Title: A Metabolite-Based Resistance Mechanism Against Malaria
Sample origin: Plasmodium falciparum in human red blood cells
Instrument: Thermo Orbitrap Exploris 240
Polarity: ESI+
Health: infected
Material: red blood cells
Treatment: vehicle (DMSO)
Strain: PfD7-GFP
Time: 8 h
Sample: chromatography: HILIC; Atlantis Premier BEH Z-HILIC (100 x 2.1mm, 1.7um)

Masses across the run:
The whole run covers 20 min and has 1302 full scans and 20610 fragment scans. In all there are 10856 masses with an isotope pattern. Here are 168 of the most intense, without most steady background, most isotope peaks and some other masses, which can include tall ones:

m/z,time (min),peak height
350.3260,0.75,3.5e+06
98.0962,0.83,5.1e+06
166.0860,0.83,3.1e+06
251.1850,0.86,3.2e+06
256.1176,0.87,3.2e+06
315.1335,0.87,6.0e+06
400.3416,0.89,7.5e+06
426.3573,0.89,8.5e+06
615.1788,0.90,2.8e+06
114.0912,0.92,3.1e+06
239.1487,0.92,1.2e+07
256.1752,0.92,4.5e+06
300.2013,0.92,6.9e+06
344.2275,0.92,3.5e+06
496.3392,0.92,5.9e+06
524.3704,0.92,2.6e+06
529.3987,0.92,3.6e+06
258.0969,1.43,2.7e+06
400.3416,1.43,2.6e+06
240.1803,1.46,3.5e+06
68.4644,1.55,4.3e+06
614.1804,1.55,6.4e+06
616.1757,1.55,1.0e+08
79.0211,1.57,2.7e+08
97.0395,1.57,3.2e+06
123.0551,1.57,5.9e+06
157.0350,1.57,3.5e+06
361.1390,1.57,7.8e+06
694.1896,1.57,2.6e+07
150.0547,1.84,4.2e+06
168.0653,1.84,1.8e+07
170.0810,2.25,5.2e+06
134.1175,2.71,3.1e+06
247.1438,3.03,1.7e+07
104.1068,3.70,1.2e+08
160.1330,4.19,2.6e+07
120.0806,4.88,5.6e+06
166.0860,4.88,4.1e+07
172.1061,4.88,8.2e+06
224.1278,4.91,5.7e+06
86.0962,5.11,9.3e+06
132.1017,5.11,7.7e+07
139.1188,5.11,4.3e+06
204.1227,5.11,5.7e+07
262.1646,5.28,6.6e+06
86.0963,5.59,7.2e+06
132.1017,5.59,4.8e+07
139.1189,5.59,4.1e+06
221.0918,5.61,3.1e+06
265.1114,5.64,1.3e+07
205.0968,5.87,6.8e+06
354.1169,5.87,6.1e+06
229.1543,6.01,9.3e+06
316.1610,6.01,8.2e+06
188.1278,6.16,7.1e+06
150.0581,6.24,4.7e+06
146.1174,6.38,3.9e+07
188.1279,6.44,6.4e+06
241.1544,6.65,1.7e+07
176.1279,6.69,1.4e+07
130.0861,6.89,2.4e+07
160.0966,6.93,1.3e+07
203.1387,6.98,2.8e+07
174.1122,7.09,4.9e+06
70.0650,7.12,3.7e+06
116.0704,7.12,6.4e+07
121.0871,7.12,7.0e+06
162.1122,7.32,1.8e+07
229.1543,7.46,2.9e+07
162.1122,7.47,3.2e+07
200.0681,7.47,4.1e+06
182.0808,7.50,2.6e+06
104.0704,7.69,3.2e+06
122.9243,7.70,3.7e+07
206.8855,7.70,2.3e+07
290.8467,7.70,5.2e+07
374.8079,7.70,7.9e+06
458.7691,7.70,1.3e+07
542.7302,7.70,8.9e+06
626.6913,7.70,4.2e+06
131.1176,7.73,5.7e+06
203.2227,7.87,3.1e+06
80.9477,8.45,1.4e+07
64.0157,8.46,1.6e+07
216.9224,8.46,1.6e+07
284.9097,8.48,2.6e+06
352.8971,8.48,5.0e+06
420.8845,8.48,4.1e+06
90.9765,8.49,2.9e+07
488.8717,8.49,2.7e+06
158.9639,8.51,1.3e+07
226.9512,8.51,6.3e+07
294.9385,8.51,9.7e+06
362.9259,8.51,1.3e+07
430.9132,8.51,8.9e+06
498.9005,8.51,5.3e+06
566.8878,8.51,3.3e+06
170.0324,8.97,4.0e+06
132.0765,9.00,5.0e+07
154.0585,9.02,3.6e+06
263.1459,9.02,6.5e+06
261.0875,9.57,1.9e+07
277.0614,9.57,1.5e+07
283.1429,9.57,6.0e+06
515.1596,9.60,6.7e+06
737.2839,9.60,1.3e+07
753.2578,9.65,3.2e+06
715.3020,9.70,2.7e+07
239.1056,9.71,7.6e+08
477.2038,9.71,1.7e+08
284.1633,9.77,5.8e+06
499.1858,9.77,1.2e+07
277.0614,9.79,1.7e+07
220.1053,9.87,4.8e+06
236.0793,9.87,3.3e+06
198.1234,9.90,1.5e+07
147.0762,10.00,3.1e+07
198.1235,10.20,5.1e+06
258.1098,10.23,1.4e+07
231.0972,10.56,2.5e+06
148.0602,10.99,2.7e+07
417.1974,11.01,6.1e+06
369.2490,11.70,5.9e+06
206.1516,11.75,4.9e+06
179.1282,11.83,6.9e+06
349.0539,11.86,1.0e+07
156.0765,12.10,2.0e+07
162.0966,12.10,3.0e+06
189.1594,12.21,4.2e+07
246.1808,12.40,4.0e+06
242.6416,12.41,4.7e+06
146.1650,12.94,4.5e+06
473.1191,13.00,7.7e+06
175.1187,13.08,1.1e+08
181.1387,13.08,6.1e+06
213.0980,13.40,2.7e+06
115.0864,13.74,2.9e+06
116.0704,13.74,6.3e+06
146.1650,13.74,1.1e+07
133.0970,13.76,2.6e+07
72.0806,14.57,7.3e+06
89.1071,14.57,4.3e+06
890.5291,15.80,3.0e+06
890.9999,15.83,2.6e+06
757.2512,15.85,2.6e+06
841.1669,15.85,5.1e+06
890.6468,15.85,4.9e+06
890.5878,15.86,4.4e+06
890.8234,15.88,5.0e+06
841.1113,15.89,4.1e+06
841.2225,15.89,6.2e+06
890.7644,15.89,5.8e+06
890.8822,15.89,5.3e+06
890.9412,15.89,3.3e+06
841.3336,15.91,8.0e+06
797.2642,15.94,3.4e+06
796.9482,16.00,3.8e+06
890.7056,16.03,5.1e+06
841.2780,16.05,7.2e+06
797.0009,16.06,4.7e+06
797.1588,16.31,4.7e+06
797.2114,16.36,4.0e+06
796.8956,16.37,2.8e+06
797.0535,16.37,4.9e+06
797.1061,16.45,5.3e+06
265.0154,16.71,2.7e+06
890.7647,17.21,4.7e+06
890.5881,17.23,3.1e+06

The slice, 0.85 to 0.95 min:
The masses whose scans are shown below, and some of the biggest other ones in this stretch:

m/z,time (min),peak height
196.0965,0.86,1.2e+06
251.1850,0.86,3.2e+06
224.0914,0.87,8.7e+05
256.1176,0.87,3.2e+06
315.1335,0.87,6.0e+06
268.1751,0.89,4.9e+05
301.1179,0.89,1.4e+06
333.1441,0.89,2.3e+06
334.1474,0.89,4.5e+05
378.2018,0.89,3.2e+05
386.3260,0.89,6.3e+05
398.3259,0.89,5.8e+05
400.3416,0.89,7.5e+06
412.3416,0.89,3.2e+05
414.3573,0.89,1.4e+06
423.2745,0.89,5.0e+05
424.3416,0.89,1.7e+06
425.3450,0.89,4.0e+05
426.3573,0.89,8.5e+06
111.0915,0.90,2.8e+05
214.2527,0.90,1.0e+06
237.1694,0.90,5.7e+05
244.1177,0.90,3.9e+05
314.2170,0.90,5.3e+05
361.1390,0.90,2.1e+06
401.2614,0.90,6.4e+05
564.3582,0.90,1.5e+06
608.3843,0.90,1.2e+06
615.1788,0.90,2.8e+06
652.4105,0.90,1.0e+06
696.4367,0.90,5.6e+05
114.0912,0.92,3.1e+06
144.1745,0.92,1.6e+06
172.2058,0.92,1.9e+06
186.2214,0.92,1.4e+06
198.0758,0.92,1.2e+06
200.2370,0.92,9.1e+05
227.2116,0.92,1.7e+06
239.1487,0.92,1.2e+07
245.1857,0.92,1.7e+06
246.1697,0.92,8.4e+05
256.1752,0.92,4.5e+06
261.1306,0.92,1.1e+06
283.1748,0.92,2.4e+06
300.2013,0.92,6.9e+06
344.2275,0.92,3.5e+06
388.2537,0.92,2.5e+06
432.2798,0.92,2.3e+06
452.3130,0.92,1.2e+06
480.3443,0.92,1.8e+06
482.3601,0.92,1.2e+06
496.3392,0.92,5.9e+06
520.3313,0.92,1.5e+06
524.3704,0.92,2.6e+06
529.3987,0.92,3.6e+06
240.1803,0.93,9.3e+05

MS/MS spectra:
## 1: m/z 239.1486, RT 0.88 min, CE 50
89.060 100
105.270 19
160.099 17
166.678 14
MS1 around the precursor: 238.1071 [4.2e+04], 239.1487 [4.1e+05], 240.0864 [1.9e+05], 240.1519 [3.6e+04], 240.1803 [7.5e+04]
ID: The ion is C10H23O6+. A better scan would help confirm this.
Possible structures for C10H22O6 [M+H]+ (probability): pentaethylene glycol, OCCOCCOCCOCCOCCO, p=47% | not listed, p=53%

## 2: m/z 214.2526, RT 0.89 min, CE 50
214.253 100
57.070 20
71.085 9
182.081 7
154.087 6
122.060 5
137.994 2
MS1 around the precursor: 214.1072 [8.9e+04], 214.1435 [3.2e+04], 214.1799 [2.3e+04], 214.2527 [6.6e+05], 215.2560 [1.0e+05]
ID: The ion is C14H32N+. Likely class: Organonitrogen compounds.

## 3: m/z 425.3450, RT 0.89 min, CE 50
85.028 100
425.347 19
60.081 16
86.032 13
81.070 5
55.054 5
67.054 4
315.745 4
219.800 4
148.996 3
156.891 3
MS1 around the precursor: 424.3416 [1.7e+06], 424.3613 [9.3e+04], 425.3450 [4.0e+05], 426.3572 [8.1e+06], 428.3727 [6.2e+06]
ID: The ion is C25H46NO4+. Likely class: Fatty Acyls. What was isolated is the M+1 isotope of that ion.

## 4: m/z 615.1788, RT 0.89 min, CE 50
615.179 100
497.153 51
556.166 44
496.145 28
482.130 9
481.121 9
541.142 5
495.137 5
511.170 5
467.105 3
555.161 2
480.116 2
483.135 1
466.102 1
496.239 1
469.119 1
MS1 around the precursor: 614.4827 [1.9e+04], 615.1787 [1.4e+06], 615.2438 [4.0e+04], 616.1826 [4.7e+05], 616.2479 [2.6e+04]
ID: Formula candidates: C27H32N2NaO13+, score 0.47; C33H31N2O8S+, score 0.39.

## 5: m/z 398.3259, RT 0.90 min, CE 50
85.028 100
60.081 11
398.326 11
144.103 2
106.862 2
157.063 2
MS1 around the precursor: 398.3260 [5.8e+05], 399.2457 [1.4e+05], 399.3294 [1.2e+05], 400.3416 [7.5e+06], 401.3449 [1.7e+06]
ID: Ion C23H44NO4+, likely [M]+ of C23H44NO4; structure open. Likely class: Fatty Acyls.

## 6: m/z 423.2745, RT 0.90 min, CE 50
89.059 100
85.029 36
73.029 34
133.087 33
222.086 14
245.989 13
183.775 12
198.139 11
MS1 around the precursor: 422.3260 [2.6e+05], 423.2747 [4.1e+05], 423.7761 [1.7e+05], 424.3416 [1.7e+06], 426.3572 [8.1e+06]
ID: Formula candidates: C24H39O6+, score 0.10. Fragments with one fitting formula: 89.059 C4H9O2+, 85.029 C4H5O2+, 73.029 C3H5O2+.

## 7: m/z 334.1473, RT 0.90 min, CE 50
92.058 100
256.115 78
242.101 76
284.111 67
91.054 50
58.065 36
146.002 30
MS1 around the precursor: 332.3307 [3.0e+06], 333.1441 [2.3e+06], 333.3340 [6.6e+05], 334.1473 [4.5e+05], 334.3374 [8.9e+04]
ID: Tentative composition C17H21N2O5+. What was isolated is the M+1 isotope of that ion.

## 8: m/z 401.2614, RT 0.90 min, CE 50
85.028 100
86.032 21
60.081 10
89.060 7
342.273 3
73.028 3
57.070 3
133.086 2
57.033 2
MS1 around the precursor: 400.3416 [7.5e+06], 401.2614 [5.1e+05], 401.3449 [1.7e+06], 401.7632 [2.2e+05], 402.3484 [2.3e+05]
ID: Reads as multiply charged ion. This ion alone may not settle the call. The spectrum may be mixed.

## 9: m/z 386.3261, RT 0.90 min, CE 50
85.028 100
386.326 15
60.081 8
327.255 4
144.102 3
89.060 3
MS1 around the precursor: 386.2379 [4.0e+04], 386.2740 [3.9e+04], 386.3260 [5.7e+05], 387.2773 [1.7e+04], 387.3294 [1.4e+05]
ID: The ion is C22H44NO4+. Likely class: Fatty Acyls.

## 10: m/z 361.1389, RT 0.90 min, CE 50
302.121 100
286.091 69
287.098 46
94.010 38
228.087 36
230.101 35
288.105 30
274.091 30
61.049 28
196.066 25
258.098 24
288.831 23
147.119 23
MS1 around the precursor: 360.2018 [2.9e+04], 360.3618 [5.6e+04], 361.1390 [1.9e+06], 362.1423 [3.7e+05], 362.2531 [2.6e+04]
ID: The ion is C18H21N2O6+. A better scan would help confirm this. Much of the strong signal is not assigned to this ion.

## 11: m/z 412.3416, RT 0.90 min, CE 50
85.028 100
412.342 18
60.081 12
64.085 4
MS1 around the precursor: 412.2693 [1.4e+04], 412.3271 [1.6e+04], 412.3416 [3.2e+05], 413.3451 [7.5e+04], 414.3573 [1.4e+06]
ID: The ion is C24H46NO4+. Likely class: Fatty Acyls.

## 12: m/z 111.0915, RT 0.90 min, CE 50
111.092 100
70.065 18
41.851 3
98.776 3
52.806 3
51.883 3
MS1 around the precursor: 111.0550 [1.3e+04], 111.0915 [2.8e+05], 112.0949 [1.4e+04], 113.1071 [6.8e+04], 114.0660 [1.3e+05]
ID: The ion is C6H11N2+. A better scan would help confirm this.

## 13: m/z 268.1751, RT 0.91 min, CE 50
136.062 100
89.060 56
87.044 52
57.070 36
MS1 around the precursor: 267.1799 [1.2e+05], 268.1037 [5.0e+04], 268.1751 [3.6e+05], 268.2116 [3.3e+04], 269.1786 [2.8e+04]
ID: Ion C11H26NO6+, likely [M+NH4]+ of C11H22O6; structure open. A better scan would help confirm this.
Possible structures for C11H22O6 [M+NH4]+ (probability): COCCOCCOCCOCCOCC=O, p=29% | methyl 3-[2-[2-(2-methoxyethoxy)ethoxy]ethoxy]propanoate, COCCOCCOCCOCCC(=O)OC, p=6% | not listed, p=65%

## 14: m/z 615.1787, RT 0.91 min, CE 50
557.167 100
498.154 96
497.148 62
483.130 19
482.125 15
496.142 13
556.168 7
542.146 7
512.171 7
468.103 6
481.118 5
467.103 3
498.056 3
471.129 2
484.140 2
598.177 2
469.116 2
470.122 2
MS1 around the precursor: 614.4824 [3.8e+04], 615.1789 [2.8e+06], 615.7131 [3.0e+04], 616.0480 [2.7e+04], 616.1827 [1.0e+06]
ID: Formula candidates: C34H32FN2O4S2+, score 0.27.

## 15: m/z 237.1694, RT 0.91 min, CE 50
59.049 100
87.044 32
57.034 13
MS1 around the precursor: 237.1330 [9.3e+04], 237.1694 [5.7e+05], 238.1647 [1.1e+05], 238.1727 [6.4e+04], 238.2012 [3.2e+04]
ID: Ion C11H25O5+, likely [M+H]+ of C11H24O5; structure open. Likely class: Organooxygen compounds.
Possible structures for C11H24O5 [M+H]+ (probability): 1,1-diethoxy-2-[2-(2-methoxyethoxy)ethoxy]ethane, CCOC(COCCOCCOC)OCC, p=36% | not listed, p=64%

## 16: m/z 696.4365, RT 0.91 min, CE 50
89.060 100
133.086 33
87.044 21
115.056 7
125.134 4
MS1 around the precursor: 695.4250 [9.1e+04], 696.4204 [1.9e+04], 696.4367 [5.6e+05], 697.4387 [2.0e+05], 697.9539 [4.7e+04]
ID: [M+NH4]+ of C30H62O16, probably HO-PEG15-OH, OCCOCCOCCOCCOCCOCCOCCOCCOCCOCCOCCOCCOCCOCCOCCO.
Possible structures for C30H62O16 [M+NH4]+ (probability): HO-PEG15-OH, OCCOCCOCCOCCOCCOCCOCCOCCOCCOCCOCCOCCOCCOCCOCCO, p=88% | not listed, p=12%

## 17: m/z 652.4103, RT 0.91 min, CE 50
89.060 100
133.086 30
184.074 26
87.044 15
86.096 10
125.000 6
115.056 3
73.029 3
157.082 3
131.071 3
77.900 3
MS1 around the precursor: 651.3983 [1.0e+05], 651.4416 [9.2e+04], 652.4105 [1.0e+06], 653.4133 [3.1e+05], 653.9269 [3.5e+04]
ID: [M+NH4]+ of C28H58O15, probably HO-PEG14-OH, OCCOCCOCCOCCOCCOCCOCCOCCOCCOCCOCCOCCOCCOCCO. Likely class: Organooxygen compounds.
Possible structures for C28H58O15 [M+NH4]+ (probability): HO-PEG14-OH, OCCOCCOCCOCCOCCOCCOCCOCCOCCOCCOCCOCCOCCOCCO, p=82% | not listed, p=18%

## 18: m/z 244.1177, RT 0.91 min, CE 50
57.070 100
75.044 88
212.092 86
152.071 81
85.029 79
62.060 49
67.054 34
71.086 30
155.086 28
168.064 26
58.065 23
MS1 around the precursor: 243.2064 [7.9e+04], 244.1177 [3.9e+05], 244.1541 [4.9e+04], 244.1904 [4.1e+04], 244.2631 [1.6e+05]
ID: Tentative composition C11H18NO5+.

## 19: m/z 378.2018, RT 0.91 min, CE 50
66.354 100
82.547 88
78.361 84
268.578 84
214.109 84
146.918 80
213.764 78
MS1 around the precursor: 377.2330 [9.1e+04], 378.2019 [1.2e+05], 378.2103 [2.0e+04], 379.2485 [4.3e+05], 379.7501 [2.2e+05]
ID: Tentative composition C19H28N3O5+. This ion alone may not settle the call. Much of the strong signal is not assigned to this ion.

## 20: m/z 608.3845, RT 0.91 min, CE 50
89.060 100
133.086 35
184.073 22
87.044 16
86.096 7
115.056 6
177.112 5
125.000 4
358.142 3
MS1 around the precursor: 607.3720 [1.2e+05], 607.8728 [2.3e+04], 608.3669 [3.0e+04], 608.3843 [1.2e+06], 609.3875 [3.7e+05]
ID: [M+NH4]+ of C26H54O14: HO-PEG13-OH, OCCOCCOCCOCCOCCOCCOCCOCCOCCOCCOCCOCCOCCO. Likely class: Organooxygen compounds.
Possible structures for C26H54O14 [M+NH4]+ (probability): HO-PEG13-OH, OCCOCCOCCOCCOCCOCCOCCOCCOCCOCCOCCOCCOCCO, p=94% | not listed, p=6%

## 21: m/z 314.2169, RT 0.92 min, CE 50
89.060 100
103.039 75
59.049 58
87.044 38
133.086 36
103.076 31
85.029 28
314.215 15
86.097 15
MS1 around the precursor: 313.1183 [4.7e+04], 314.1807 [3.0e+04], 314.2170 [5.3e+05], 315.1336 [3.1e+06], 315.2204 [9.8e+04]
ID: Ion C13H32NO7+, likely [M+NH4]+ of C13H28O7; structure open. Likely class: Organooxygen compounds.
Possible structures for C13H28O7 [M+NH4]+ (probability): hexaethylene glycol monomethyl ether, COCCOCCOCCOCCOCCOCCO, p=43% | COCCOCCOCCOCCOCC(OC)OC (in silico), p=5% | not listed, p=52%

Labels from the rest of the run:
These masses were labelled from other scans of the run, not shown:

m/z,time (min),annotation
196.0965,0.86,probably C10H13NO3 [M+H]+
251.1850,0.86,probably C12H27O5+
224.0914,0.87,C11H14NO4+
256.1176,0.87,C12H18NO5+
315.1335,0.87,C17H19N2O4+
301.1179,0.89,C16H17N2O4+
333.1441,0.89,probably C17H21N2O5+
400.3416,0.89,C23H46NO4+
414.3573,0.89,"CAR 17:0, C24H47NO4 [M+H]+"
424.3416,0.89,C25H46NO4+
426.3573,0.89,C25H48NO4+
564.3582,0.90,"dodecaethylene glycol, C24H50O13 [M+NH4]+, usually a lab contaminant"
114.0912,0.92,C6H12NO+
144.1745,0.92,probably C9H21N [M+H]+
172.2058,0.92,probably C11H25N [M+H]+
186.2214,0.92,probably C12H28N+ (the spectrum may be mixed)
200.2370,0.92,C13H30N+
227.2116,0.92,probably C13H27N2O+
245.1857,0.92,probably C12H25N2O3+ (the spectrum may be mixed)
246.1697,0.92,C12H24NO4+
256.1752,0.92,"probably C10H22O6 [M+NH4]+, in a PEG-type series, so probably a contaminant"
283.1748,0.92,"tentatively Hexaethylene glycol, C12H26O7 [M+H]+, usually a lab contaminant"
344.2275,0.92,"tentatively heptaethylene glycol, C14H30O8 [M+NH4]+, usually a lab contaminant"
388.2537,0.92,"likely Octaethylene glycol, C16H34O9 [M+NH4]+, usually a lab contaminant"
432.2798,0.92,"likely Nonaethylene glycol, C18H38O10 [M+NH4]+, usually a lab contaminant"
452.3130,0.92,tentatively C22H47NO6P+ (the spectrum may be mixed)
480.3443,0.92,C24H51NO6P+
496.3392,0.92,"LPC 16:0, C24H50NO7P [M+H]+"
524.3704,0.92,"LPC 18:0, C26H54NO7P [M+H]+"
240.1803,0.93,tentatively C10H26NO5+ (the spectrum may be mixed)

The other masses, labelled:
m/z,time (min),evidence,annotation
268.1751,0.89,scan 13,probably C11H22O6 [M+NH4]+
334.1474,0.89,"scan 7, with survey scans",probably an isotope peak of 333.1441
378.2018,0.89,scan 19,tentatively C19H28N3O5+ (the spectrum may be mixed)
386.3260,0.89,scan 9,C22H44NO4+
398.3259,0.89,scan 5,probably C23H44NO4 [M]+
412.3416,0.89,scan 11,C24H46NO4+
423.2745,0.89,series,"likely an ethoxylated polymer, one of a series with steps of C2H4O"
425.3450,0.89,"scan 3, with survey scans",probably an isotope peak of 424.3416
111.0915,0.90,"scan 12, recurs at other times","probably C6H11N2+ (perhaps background, or a peak's tail)"
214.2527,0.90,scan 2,C14H32N+
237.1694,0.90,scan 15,probably C11H24O5 [M+H]+
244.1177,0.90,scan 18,tentatively C11H18NO5+
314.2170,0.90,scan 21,probably C13H28O7 [M+NH4]+
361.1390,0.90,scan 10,probably C18H21N2O6+ (the spectrum may be mixed)
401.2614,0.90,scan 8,"probably a multiply charged ion, in a PEG-type series, so probably a contaminant"
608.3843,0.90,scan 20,"HO-PEG13-OH, C26H54O14 [M+NH4]+, usually a lab contaminant"
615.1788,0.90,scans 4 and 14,unknown
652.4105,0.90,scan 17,"likely HO-PEG14-OH, C28H58O15 [M+NH4]+, usually a lab contaminant"
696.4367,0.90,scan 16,"likely HO-PEG15-OH, C30H62O16 [M+NH4]+, usually a lab contaminant"
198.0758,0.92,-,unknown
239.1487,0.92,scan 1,probably C10H23O6+
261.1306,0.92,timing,"probably [M+Na]+ of the molecule that gives 256.1752 (C10H22O6), in a PEG-type series, so probably a contaminant"
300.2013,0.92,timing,"probably [M+NH4]+ of the molecule that gives 283.1748 (tentatively Hexaethylene glycol), usually a lab contaminant"
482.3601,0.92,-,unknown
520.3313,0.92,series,"likely an ethoxylated polymer, one of a series with steps of C2H4O"
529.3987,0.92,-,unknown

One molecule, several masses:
- At 0.92 min, 2 masses probably come from one molecule, tentatively Hexaethylene glycol (C12H26O7), usually a lab contaminant: 283.1748 [M+H]+ and 300.2013 [M+NH4]+.
- At 0.92 min, 2 masses probably come from one molecule, C10H22O6, in a PEG-type series, so probably a contaminant: 256.1752 [M+NH4]+ and 261.1306 [M+Na]+.